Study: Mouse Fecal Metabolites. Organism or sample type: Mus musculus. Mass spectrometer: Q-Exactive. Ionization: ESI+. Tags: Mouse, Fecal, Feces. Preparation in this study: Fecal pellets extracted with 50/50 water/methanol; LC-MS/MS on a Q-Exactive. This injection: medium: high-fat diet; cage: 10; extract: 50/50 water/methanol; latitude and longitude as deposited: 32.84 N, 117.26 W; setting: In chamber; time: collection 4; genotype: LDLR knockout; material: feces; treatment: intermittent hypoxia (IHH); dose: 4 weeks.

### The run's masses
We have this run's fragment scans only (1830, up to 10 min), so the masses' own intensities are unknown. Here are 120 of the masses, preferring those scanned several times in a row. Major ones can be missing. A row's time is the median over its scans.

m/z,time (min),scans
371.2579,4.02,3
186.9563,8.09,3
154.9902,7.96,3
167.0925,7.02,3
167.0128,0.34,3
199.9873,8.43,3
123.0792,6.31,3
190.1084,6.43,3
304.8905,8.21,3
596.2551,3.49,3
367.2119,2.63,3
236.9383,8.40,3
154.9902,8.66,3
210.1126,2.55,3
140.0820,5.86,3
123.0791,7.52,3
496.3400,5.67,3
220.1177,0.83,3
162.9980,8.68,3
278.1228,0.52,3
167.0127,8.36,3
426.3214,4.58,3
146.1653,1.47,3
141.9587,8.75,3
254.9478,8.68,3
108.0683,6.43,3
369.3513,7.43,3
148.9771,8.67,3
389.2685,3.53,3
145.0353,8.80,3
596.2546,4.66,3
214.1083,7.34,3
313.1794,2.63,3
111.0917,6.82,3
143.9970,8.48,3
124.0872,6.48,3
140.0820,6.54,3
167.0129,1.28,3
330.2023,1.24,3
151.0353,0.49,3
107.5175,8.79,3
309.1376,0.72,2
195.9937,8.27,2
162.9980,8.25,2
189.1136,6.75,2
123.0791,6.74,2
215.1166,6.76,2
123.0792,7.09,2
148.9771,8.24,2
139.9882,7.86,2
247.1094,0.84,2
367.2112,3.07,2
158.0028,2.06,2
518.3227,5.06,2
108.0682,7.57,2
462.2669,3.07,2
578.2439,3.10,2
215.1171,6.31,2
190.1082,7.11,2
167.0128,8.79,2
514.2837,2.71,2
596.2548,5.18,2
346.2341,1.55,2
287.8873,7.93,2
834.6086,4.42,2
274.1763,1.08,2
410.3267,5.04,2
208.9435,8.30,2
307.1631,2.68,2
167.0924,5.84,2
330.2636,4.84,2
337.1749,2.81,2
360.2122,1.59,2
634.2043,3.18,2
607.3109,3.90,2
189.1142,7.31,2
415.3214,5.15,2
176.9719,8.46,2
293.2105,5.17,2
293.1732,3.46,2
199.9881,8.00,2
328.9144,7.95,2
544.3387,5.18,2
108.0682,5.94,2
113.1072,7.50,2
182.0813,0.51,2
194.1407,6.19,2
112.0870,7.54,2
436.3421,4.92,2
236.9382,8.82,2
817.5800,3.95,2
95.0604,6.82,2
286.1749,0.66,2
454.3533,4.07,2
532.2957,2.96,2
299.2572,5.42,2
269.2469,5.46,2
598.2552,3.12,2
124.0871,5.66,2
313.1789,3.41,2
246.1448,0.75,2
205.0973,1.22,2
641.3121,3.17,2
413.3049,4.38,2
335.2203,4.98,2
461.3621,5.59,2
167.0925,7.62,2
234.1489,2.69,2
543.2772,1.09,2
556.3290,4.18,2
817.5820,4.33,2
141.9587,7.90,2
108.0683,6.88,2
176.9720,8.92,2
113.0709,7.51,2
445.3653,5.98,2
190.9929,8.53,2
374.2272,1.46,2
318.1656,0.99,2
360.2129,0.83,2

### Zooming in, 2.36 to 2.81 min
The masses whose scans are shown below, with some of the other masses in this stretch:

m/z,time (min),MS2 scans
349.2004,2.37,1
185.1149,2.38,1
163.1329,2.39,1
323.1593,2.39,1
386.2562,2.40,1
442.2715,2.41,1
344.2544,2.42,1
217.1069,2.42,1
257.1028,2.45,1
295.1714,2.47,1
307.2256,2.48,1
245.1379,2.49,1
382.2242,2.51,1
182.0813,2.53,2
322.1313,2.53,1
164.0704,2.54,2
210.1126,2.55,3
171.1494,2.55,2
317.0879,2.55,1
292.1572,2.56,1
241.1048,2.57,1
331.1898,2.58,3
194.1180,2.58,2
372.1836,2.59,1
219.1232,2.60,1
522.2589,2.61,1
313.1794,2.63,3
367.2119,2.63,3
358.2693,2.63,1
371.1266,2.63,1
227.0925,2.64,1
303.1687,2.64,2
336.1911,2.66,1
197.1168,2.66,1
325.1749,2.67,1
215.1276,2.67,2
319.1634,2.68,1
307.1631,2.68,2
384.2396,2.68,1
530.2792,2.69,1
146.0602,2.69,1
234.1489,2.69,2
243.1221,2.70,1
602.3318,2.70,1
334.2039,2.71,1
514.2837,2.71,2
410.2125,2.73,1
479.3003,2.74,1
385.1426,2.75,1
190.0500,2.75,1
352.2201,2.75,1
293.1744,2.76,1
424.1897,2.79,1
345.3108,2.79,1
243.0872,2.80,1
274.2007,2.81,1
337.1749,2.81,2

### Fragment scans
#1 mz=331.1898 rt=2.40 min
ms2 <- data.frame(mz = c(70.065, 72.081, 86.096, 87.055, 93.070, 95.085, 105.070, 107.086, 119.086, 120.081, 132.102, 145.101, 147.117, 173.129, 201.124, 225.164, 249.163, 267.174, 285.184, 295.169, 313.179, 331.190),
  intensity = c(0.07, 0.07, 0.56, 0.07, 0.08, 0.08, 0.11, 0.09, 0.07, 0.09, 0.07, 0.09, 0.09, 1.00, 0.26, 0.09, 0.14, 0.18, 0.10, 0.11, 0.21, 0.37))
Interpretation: Neutral losses: H2O to 313.179, 2 H2O to 295.169, CH2O2 + H2O to 267.174. Low-mass fragments fit 147.117 C11H15+, 145.101 C11H13+, 120.081 C8H10N+, 119.086 C9H11+, 107.086 C8H11+, 105.070 C8H9+, 95.085 C7H11+, 93.070 C7H9+, 87.055 C3H7N2O+, 86.096 C5H12N+, 72.081 C4H10N+, 70.065 C4H8N+. Commonly read as 86.096 (leucine or isoleucine immonium), though other structures fit.

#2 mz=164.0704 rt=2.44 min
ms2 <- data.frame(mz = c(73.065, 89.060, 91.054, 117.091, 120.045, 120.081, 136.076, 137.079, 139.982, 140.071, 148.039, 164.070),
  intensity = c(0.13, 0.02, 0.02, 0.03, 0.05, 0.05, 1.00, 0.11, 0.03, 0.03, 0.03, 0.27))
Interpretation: Tentatively Tyrosine, NC(Cc1ccc(O)cc1)C(=O)O or a related isomer (C9H11NO3, [M+H-H2O]+). A better scan would help confirm this. Estimated probability 0.54.
Fragment ions:
120.045 C7H6NO+ (loss of C2H4O)
120.081 C8H10N+ (loss of CO2)
136.076 C8H10NO+ (loss of CO)
164.070 C9H10NO2+ precursor

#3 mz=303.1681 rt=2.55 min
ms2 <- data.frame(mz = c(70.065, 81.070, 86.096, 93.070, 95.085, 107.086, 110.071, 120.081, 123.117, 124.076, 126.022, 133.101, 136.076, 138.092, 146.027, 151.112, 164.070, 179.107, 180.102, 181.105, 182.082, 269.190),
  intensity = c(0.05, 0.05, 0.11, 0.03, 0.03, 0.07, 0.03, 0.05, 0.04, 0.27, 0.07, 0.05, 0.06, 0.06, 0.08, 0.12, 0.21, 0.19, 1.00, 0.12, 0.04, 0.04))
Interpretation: Tentative composition C17H23N2O3+. A better scan would help confirm this. Estimated probability 0.64.
Fragment ions:
70.065 C4H8N+
81.070 C6H9+
86.096 C5H12N+
107.086 C8H11+ (loss of C9H12N2O3)
120.081 C8H10N+ (loss of C9H13NO3)
123.117 C9H15+ (loss of C8H8N2O3)
124.076 C7H10NO+ (loss of C10H13NO2)
133.101 C10H13+ (loss of C7H10N2O3)
136.076 C8H10NO+ (loss of C9H13NO2)
138.092 C8H12NO+ (loss of C9H11NO2)
151.112 C10H15O+ (loss of C7H8N2O2)
164.070 C9H10NO2+ (loss of C8H13NO)
179.107 C11H15O2+ (loss of C6H8N2O)
180.102 C10H14NO2+ (loss of C7H9NO)
182.082 C9H12NO3+ (loss of C8H11N)

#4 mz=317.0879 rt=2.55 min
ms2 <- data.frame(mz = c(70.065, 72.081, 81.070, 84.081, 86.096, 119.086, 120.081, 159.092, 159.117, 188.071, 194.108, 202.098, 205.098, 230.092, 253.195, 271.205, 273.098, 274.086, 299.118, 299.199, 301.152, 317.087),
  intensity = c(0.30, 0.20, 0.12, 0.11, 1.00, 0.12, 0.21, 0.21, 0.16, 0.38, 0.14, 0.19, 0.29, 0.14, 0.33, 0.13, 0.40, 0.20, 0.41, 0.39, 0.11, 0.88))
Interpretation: Neutral losses: CO2 to 273.098. Low-mass fragments fit 159.092 C10H11N2+, 120.081 C8H10N+, 119.086 C9H11+, 86.096 C5H12N+, 84.081 C5H10N+, 81.070 C6H9+, 72.081 C4H10N+, 70.065 C4H8N+. Commonly read as 159.092 (tryptophan immonium), 120.081 (phenylalanine immonium), 86.096 (leucine or isoleucine immonium), though other structures fit.

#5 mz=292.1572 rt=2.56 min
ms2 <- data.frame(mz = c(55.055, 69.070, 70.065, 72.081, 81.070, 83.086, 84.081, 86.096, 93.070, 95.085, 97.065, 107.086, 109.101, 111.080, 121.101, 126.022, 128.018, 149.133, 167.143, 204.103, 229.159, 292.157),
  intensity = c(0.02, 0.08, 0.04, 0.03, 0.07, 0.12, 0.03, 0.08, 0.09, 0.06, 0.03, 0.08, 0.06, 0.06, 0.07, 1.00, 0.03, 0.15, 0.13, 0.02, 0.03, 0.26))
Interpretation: A weak lead: FA 11:1 amide of taurine, C13H25NO4S, [M+H]+. Estimated probability 0.78.
Fragment ions:
69.070 C5H9+
70.065 C4H8N+
81.070 C6H9+
83.086 C6H11+
86.096 C5H12N+
93.070 C7H9+
95.085 C7H11+ (loss of C6H15NO4S)
107.086 C8H11+
109.101 C8H13+ (loss of C5H13NO4S)
111.080 C7H11O+ (loss of C6H15NO3S)
121.101 C9H13+
126.022 C2H8NO3S+ (loss of C11H18O)
149.133 C11H17+
167.143 C11H19O+ (loss of C2H7NO3S)
292.157 C13H26NO4S+ precursor

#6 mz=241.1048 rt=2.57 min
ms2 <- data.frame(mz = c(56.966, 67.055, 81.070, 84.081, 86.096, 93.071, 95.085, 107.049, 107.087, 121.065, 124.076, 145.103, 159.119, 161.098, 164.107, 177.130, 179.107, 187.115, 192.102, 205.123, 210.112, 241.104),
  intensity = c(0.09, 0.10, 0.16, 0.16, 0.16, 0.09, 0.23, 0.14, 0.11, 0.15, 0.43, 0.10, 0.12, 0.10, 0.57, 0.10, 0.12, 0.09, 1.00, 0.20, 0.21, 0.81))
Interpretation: Low-mass fragments fit 95.085 C7H11+, 86.096 C5H12N+, 84.081 C5H10N+, 81.070 C6H9+, 67.055 C5H7+. Commonly read as 86.096 (leucine or isoleucine immonium), 84.081 (lysine or pipecolate immonium), though other structures fit.

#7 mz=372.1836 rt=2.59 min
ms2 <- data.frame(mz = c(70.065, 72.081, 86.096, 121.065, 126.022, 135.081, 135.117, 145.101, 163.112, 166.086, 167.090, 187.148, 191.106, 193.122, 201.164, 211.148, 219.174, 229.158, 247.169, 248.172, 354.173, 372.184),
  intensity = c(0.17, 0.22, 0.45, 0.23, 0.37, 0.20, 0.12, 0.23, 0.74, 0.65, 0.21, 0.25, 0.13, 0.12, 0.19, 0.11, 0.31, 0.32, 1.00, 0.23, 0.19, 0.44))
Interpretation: C18H30NO5S+; most likely C18H29NO5S as [M+H]+. No structure assigned. Estimated probability 0.77.
Fragment ions:
70.065 C4H8N+
72.081 C4H10N+
86.096 C5H12N+
121.065 C8H9O+
126.022 C2H8NO3S+
135.081 C9H11O+
135.117 C10H15+
145.101 C11H13+
163.112 C11H15O+
166.086 C9H12NO2+
187.148 C14H19+ (loss of C4H11NO5S)
191.106 C12H15O2+ (loss of C6H15NO3S)
193.122 C12H17O2+ (loss of C6H13NO3S)
201.164 C15H21+ (loss of C3H9NO5S)
211.148 C16H19+
219.174 C15H23O+ (loss of C3H7NO4S)
229.158 C16H21O+
247.169 C16H23O2+ (loss of C2H7NO3S)
354.173 C18H28NO4S+ (loss of H2O)
372.184 C18H30NO5S+ precursor

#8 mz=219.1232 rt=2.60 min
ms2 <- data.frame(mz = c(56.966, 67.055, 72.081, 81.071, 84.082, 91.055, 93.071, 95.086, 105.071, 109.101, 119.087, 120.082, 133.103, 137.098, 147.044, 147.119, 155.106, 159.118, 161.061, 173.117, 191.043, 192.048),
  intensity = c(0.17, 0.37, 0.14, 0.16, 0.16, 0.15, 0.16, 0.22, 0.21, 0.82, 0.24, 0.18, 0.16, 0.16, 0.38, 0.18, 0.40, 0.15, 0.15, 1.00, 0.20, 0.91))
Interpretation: Neutral losses: CH2O2 to 173.117, CH2O2 + H2O to 155.106. Low-mass fragments fit 109.101 C8H13+, 95.086 C7H11+, 84.082 C5H10N+, 81.071 C6H9+, 72.081 C4H10N+, 67.055 C5H7+. Commonly read as 84.082 (lysine or pipecolate immonium), though other structures fit.

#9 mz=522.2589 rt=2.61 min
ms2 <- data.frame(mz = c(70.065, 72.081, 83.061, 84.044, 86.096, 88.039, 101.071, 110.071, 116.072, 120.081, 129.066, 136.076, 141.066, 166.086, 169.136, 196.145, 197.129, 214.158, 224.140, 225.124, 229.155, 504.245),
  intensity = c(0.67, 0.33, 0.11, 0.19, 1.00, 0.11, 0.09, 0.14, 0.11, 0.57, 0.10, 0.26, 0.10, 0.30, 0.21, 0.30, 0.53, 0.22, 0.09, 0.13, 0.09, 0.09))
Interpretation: Tentative composition C24H36N5O8+. A better scan would help confirm this. Estimated probability 0.69.
Structure candidates for C24H35N5O8 [M+H]+, most likely first:
CC(C)CC(NC(=O)C(N)CCC(N)=O)C(=O)NC(CC(=O)O)C(=O)NC(Cc1ccccc1)C(=O)O (in silico), p=9%
CCC(C)C(NC(=O)C(N)CCC(N)=O)C(=O)NC(CC(=O)O)C(=O)NC(Cc1ccccc1)C(=O)O (in silico), p=3%
not listed, p=88%
Fragment ions:
70.065 C4H8N+
72.081 C4H10N+
83.061 C4H7N2+
84.044 C4H6NO+
86.096 C5H12N+
88.039 C3H6NO2+
101.071 C4H9N2O+
110.071 C5H8N3+
120.081 C8H10N+
129.066 C5H9N2O2+
136.076 C8H10NO+
141.066 C6H9N2O2+
166.086 C9H12NO2+
196.145 C10H18N3O+
197.129 C10H17N2O2+
214.158 C15H20N+
224.140 C11H18N3O2+
225.124 C11H17N2O3+
229.155 C11H21N2O3+
504.245 C24H34N5O7+ (loss of H2O)

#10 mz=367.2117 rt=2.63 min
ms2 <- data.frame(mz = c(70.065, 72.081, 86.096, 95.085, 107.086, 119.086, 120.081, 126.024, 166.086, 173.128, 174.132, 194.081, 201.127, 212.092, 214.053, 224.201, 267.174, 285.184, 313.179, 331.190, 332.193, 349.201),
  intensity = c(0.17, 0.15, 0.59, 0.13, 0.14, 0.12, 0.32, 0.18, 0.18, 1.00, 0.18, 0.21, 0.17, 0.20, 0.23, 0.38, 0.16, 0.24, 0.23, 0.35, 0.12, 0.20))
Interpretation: Neutral losses: H2O to 349.201, 2 H2O to 331.190, 3 H2O to 313.179. Low-mass fragments fit 120.081 C8H10N+, 119.086 C9H11+, 107.086 C8H11+, 95.085 C7H11+, 86.096 C5H12N+, 72.081 C4H10N+, 70.065 C4H8N+. Commonly read as 120.081 (phenylalanine immonium), 86.096 (leucine or isoleucine immonium), 70.065 (proline immonium), though other structures fit.

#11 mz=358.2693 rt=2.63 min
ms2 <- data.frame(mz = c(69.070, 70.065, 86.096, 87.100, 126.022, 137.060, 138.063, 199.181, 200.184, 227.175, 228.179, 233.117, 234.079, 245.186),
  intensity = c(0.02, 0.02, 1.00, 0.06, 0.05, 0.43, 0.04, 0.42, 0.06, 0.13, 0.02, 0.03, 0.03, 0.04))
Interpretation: C18H36N3O4+; most likely C18H35N3O4 as [M+H]+. No structure assigned. Estimated probability 0.95.
Structure candidates for C18H35N3O4 [M+H]+, most likely first:
Leu-leu-leu, CC(C)CC(N)C(=O)NC(CC(C)C)C(=O)NC(CC(C)C)C(=O)O, p=15%
Ile-Ile-Ile, CCC(C)C(N)C(=O)NC(C(=O)NC(C(=O)O)C(C)CC)C(C)CC, p=4%
not listed, p=81%
Fragment ions:
86.096 C5H12N+
137.060 C8H9O2+
199.181 C11H23N2O+ (loss of C7H13NO3)
227.175 C12H23N2O2+ (loss of C6H13NO2)
245.186 C12H25N2O3+ (loss of C6H11NO)

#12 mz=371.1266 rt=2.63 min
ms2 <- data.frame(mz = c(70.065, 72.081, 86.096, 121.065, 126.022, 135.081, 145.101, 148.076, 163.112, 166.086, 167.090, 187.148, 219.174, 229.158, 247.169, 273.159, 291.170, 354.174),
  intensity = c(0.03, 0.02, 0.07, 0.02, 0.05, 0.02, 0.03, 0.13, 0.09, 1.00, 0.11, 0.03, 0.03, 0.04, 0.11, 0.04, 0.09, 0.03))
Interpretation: Low-mass fragments fit 86.096 C5H12N+. Candidate ion formulas, none certain: C16H23N2O6S+, score 0.19.

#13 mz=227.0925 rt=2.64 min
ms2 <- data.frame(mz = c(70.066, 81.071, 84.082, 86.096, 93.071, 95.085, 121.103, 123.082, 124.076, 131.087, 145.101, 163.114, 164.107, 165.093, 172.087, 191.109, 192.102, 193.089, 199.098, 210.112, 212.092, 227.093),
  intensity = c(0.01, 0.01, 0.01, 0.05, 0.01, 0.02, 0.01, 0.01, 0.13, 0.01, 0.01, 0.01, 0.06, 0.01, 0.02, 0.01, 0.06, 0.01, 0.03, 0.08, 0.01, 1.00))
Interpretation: Neutral losses: CO to 199.098. Low-mass fragments fit 145.101 C11H13+, 95.085 C7H11+, 93.071 C7H9+, 86.096 C5H12N+, 84.082 C5H10N+, 81.071 C6H9+, 70.066 C4H8N+. Commonly read as 86.096 (leucine or isoleucine immonium), though other structures fit.

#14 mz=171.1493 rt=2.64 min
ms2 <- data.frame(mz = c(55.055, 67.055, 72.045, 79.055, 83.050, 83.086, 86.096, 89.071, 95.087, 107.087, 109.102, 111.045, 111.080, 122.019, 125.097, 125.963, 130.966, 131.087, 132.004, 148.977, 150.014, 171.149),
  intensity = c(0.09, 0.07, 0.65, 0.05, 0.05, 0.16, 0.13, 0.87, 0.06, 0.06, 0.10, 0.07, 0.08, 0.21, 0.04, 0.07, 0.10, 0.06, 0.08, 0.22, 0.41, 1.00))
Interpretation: Tentatively 3-Cyclohexyl-1,1-dimethylurea, CN(C)C(=O)NC1CCCCC1 (C9H18N2O, [M+H]+). Estimated probability 0.61.
Structure candidates for C9H18N2O [M+H]+, most likely first:
3-Cyclohexyl-1,1-dimethylurea, CN(C)C(=O)NC1CCCCC1, p=61%
not listed, p=39%
Fragment ions:
55.055 C4H7+ (loss of C5H12N2O)
67.055 C5H7+ (loss of C4H12N2O)
72.045 C3H6NO+ (loss of C6H13N)
79.055 C6H7+
83.050 C5H7O+ (loss of C4H12N2)
83.086 C6H11+ (loss of C3H8N2O)
86.096 C5H12N+ (loss of C4H7NO)
89.071 C3H9N2O+ (loss of C6H10)
95.087 C7H11+ (loss of C2H8N2O)
107.087 C8H11+
111.080 C7H11O+ (loss of C2H8N2)
171.149 C9H19N2O+ precursor

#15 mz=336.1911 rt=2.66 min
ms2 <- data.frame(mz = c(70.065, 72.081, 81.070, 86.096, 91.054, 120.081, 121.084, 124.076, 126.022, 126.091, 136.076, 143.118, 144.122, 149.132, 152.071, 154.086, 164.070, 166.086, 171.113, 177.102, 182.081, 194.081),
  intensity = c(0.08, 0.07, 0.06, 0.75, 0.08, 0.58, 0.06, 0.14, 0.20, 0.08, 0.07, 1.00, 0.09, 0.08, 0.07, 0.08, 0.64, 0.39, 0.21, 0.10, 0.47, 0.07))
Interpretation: Tentatively Gly-Leu-Phe, CC(C)CC(NC(=O)CN)C(=O)NC(Cc1ccccc1)C(=O)O or a related isomer (C17H25N3O4, [M+H]+). Estimated probability 0.51.
Structure candidates for C17H25N3O4 [M+H]+, most likely first:
Gly-Leu-Phe, CC(C)CC(NC(=O)CN)C(=O)NC(Cc1ccccc1)C(=O)O, p=14%
Leu-Gly-Phe, CC(C)CC(N)C(=O)NCC(=O)NC(Cc1ccccc1)C(=O)O, p=4%
Gly-Ile-Phe, CCC(C)C(NC(=O)CN)C(=O)NC(Cc1ccccc1)C(=O)O, p=4%
not listed, p=78%
Fragment ions:
70.065 C4H8N+
72.081 C4H10N+
81.070 C6H9+
86.096 C5H12N+
91.054 C7H7+
120.081 C8H10N+
124.076 C7H10NO+
126.091 C7H12NO+
136.076 C8H10NO+
143.118 C7H15N2O+ (loss of C10H11NO3)
149.132 C11H17+ (loss of C6H9N3O4)
152.071 C8H10NO2+ (loss of C9H16N2O2)
154.086 C8H12NO2+ (loss of C9H14N2O2)
164.070 C9H10NO2+ (loss of C8H16N2O2)
166.086 C9H12NO2+ (loss of C8H14N2O2)
171.113 C8H15N2O2+ (loss of C9H11NO2)
177.102 C10H13N2O+ (loss of C7H13NO3)
182.081 C9H12NO3+ (loss of C8H14N2O)
194.081 C10H12NO3+ (loss of C7H14N2O)

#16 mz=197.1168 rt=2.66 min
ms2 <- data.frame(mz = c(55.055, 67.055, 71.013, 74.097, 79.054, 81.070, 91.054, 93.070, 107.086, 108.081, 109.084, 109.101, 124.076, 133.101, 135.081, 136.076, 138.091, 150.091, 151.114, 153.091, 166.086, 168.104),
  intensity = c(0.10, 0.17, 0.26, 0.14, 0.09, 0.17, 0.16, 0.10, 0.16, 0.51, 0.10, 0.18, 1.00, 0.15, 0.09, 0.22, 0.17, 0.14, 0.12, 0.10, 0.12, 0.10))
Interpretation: Composition C11H17O3+; not identified further. A better scan would help confirm this. Some main peaks are unassigned, so the spectrum may be mixed.

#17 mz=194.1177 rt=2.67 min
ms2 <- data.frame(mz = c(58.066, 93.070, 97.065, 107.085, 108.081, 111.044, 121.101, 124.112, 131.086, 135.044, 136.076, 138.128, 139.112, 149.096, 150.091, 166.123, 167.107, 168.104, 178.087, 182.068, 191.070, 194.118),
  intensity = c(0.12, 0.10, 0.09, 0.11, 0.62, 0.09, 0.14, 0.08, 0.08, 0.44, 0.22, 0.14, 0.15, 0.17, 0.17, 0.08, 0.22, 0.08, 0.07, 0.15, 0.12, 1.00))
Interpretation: C11H16NO2+; most likely C11H15NO2 as [M+H]+. No structure assigned. Estimated probability 0.82.
Fragment ions:
58.066 C3H8N+ (loss of C8H8O2)
93.070 C7H9+ (loss of C4H7NO2)
97.065 C6H9O+ (loss of C5H7NO)
107.085 C8H11+ (loss of C3H5NO2)
108.081 C7H10N+ (loss of C4H6O2)
111.044 C6H7O2+ (loss of C5H9N)
121.101 C9H13+ (loss of C2H3NO2)
124.112 C8H14N+ (loss of C3H2O2)
131.086 C10H11+ (loss of CH5NO2)
135.044 C8H7O2+ (loss of C3H9N)
136.076 C8H10NO+ (loss of C3H6O)
138.128 C9H16N+ (loss of C2O2)
139.112 C9H15O+ (loss of C2HNO)
149.096 C10H13O+ (loss of CH3NO)
150.091 C9H12NO+ (loss of C2H4O)
166.123 C10H16NO+ (loss of CO)
167.107 C10H15O2+ (loss of HCN)
178.087 C10H12NO2+ (loss of CH4)
194.118 C11H16NO2+ precursor

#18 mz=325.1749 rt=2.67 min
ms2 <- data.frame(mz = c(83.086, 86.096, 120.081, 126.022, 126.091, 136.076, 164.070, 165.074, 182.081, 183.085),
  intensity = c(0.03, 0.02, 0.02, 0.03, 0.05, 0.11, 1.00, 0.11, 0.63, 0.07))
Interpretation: Tentative composition C16H25N2O5+. The call may need more than this one scan. Estimated probability 0.72.
Fragment ions:
126.091 C7H12NO+ (loss of C9H13NO4)
136.076 C8H10NO+ (loss of C8H15NO4)
164.070 C9H10NO2+ (loss of C7H15NO3)
182.081 C9H12NO3+ (loss of C7H13NO2)

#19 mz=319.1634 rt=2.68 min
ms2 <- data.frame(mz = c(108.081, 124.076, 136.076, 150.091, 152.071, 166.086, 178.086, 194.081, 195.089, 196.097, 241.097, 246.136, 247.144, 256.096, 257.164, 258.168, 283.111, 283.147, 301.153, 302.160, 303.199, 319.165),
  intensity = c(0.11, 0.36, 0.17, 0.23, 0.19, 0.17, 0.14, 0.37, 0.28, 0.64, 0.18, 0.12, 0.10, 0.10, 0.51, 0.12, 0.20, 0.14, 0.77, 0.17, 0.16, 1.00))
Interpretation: Appears at about the same time as scan 15, and the two masses fit one molecule, C17H25N3O4, as [M+H]+ there and [M+H-NH3]+ here. So this ion is probably C17H23N2O4+.
Fragment ions:
108.081 C7H10N+
124.076 C7H10NO+ (loss of C10H13NO3)
136.076 C8H10NO+ (loss of C9H13NO3)
150.091 C9H12NO+ (loss of C8H11NO3)
152.071 C8H10NO2+ (loss of C9H13NO2)
166.086 C9H12NO2+ (loss of C8H11NO2)
178.086 C10H12NO2+ (loss of C7H11NO2)
194.081 C10H12NO3+ (loss of C7H11NO)
195.089 C10H13NO3+•
196.097 C10H14NO3+ (loss of C7H9NO)
241.097 C14H13N2O2+
246.136 C14H18N2O2+•
247.144 C14H19N2O2+ (loss of C3H4O2)
256.096 C15H14NO3+
257.164 C16H21N2O+ (loss of CH2O3)
301.153 C17H21N2O3+ (loss of H2O)
319.165 C17H23N2O4+ precursor

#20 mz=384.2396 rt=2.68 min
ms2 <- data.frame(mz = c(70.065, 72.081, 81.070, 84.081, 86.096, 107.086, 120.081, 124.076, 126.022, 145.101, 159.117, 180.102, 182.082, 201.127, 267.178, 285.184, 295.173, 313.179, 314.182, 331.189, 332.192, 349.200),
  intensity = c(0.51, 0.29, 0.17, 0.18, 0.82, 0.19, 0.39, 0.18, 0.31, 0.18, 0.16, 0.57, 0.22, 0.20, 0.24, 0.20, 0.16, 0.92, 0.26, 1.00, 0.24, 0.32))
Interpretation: Tentative composition C20H34NO6+. This ion alone may not settle the call. Estimated probability 0.64.
Fragment ions:
81.070 C6H9+
107.086 C8H11+
145.101 C11H13+
159.117 C12H15+
180.102 C10H14NO2+
182.082 C9H12NO3+
201.127 C14H17O+
285.184 C19H25O2+
313.179 C20H25O3+
331.189 C20H27O4+ (loss of 2 H2O + NH3)
349.200 C20H29O5+ (loss of H2O + NH3)

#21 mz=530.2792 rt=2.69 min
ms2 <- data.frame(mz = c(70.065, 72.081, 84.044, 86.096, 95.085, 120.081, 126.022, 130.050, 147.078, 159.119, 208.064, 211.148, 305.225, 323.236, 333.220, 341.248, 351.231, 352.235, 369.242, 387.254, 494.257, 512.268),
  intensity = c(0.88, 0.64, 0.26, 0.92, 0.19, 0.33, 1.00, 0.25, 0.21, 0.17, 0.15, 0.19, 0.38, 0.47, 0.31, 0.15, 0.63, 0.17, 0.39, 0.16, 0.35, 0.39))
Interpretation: C26H44NO8S+; most likely C26H43NO8S as [M+H]+. No structure assigned. A better scan would help confirm this. Estimated probability 0.84.
Structure candidates for C26H43NO8S [M+H]+, most likely first:
CC(C=CC(=O)NCCS(=O)(=O)O)C1CCC2C3C(O)C(O)C4CC(O)CCC4(C)C3CC(O)C12C, p=13%
CC(CCC(=O)NCCS(=O)(=O)O)C1CCC2C3C(O)CC4CC(O)CCC4(C)C3C(O)C(=O)C12C (in silico), p=4%
not listed, p=83%
Fragment ions:
70.065 C4H8N+
72.081 C4H10N+
84.044 C4H6NO+
86.096 C5H12N+
95.085 C7H11+
120.081 C8H10N+
126.022 C2H8NO3S+
130.050 C5H8NO3+
208.064 C7H14NO4S+
211.148 C16H19+
305.225 C23H29+
323.236 C23H31O+
333.220 C24H29O+
341.248 C23H33O2+
351.231 C24H31O2+
369.242 C24H33O3+
387.254 C24H35O4+
494.257 C26H40NO6S+ (loss of 2 H2O)
512.268 C26H42NO7S+ (loss of H2O)

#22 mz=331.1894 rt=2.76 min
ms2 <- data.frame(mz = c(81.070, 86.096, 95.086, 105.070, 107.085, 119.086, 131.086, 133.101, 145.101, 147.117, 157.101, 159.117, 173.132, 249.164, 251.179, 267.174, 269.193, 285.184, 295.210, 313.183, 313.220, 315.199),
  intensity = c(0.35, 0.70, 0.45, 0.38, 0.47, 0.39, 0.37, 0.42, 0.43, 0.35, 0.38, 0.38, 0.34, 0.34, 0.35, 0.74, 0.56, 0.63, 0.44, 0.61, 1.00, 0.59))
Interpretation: Neutral losses: CH2O2 to 285.184, CH2O2 + H2O to 267.174. Low-mass fragments fit 173.132 C13H17+, 159.117 C12H15+, 157.101 C12H13+, 147.117 C11H15+, 145.101 C11H13+, 133.101 C10H13+, 131.086 C10H11+, 119.086 C9H11+, 107.085 C8H11+, 105.070 C8H9+, 95.086 C7H11+, 86.096 C5H12N+, 81.070 C6H9+. Commonly read as 86.096 (leucine or isoleucine immonium), though other structures fit.

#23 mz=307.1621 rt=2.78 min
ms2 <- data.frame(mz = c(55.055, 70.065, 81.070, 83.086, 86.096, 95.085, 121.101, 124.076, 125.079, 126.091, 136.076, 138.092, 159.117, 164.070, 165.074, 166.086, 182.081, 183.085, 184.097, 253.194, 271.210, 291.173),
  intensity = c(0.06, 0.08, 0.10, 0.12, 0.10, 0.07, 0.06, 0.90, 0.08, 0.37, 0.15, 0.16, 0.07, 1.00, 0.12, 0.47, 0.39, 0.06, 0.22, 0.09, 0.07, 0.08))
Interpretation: Low-mass fragments fit 121.101 C9H13+, 95.085 C7H11+, 86.096 C5H12N+, 83.086 C6H11+, 81.070 C6H9+, 70.065 C4H8N+, 55.055 C4H7+.

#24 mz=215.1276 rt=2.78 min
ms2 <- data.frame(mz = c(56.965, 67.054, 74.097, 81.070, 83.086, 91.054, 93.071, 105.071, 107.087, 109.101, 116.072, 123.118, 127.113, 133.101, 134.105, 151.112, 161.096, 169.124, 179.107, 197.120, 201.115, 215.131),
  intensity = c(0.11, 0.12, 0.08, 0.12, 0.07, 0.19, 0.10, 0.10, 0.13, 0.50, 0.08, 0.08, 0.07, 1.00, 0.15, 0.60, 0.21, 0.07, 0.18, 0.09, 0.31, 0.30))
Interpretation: A weak lead: FA 11:2;O2, C11H18O4, [M+H]+. Estimated probability 0.65.
Fragment ions:
67.054 C5H7+ (loss of C6H12O4)
81.070 C6H9+ (loss of C5H10O4)
83.086 C6H11+ (loss of C5H8O4)
91.054 C7H7+
93.071 C7H9+ (loss of C4H10O4)
105.071 C8H9+
109.101 C8H13+ (loss of C3H6O4)
133.101 C10H13+
151.112 C10H15O+ (loss of CH2O2 + H2O)
161.096 C11H13O+ (loss of 3 H2O)
179.107 C11H15O2+ (loss of 2 H2O)

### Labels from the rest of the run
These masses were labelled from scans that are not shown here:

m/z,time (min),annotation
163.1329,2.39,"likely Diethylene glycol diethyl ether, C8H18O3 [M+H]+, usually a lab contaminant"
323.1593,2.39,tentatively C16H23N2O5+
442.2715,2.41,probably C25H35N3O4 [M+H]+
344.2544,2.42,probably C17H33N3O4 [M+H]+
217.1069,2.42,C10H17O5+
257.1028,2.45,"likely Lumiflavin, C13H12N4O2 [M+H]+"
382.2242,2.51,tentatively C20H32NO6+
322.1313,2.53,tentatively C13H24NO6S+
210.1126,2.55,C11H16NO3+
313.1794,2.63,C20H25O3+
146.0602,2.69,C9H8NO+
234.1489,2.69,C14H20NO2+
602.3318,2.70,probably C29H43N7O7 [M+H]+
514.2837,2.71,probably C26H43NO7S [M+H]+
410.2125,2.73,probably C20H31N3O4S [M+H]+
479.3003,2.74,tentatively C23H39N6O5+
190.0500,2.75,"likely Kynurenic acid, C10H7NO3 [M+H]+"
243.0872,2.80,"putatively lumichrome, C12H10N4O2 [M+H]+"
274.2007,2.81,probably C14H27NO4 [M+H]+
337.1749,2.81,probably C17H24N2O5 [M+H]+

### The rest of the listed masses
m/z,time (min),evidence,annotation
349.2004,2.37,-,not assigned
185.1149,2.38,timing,"probably [M+Na]+ of the molecule that gives 163.1329 (likely Diethylene glycol diethyl ether), usually a lab contaminant"
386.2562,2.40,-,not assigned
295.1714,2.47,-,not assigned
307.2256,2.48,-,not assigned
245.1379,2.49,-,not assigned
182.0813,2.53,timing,probably [M+H]+ of the molecule that gives 164.0704 (tentatively Tyrosine or an isomer)
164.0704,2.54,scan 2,"tentatively Tyrosine or an isomer, C9H11NO3 [M+H-H2O]+"
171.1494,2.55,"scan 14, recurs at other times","tentatively 3-Cyclohexyl-1,1-dimethylurea, C9H18N2O [M+H]+ (perhaps background, or a peak's tail)"
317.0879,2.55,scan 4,not assigned
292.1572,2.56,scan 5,"tentatively FA 11:1 amide of taurine, C13H25NO4S [M+H]+"
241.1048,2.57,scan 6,not assigned
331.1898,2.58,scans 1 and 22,not assigned
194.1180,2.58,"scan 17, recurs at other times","probably C11H15NO2 [M+H]+ (perhaps background, or a peak's tail)"
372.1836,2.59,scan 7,probably C18H29NO5S [M+H]+
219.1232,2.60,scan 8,not assigned
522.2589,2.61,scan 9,tentatively C24H36N5O8+
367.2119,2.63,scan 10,not assigned
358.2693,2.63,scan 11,probably C18H35N3O4 [M+H]+
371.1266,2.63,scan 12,not assigned
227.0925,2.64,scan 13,not assigned
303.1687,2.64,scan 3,tentatively C17H23N2O3+
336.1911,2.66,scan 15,"tentatively Gly-Leu-Phe or an isomer, C17H25N3O4 [M+H]+"
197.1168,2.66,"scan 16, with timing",probably [M+H-H2O]+ of the molecule that gives 215.1276 (tentatively FA 11:2;O2)
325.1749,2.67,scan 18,tentatively C16H25N2O5+
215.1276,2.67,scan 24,"tentatively FA 11:2;O2, C11H18O4 [M+H]+"
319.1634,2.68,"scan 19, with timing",probably [M+H-NH3]+ of the molecule that gives 336.1911 (tentatively Gly-Leu-Phe or an isomer)
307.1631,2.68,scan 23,not assigned
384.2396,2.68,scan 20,tentatively C20H34NO6+
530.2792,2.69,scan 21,probably C26H43NO8S [M+H]+
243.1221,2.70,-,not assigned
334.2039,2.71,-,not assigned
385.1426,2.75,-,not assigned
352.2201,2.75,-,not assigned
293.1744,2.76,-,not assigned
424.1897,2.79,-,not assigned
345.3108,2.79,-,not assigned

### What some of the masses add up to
- At 2.39 min, 2 masses probably come from one molecule, likely Diethylene glycol diethyl ether (C8H18O3), usually a lab contaminant: 163.1329 [M+H]+ and 185.1149 [M+Na]+.
- At 2.54 min, 2 masses probably come from one molecule, tentatively Tyrosine or an isomer (C9H11NO3): 164.0704 [M+H-H2O]+ and 182.0813 [M+H]+.
- At 2.66 min, 2 masses probably come from one molecule, tentatively Gly-Leu-Phe or an isomer (C17H25N3O4): 336.1911 [M+H]+ and 319.1634 [M+H-NH3]+.
- At 2.67 min, 2 masses probably come from one molecule, tentatively FA 11:2;O2 (C11H18O4): 215.1276 [M+H]+ and 197.1168 [M+H-H2O]+.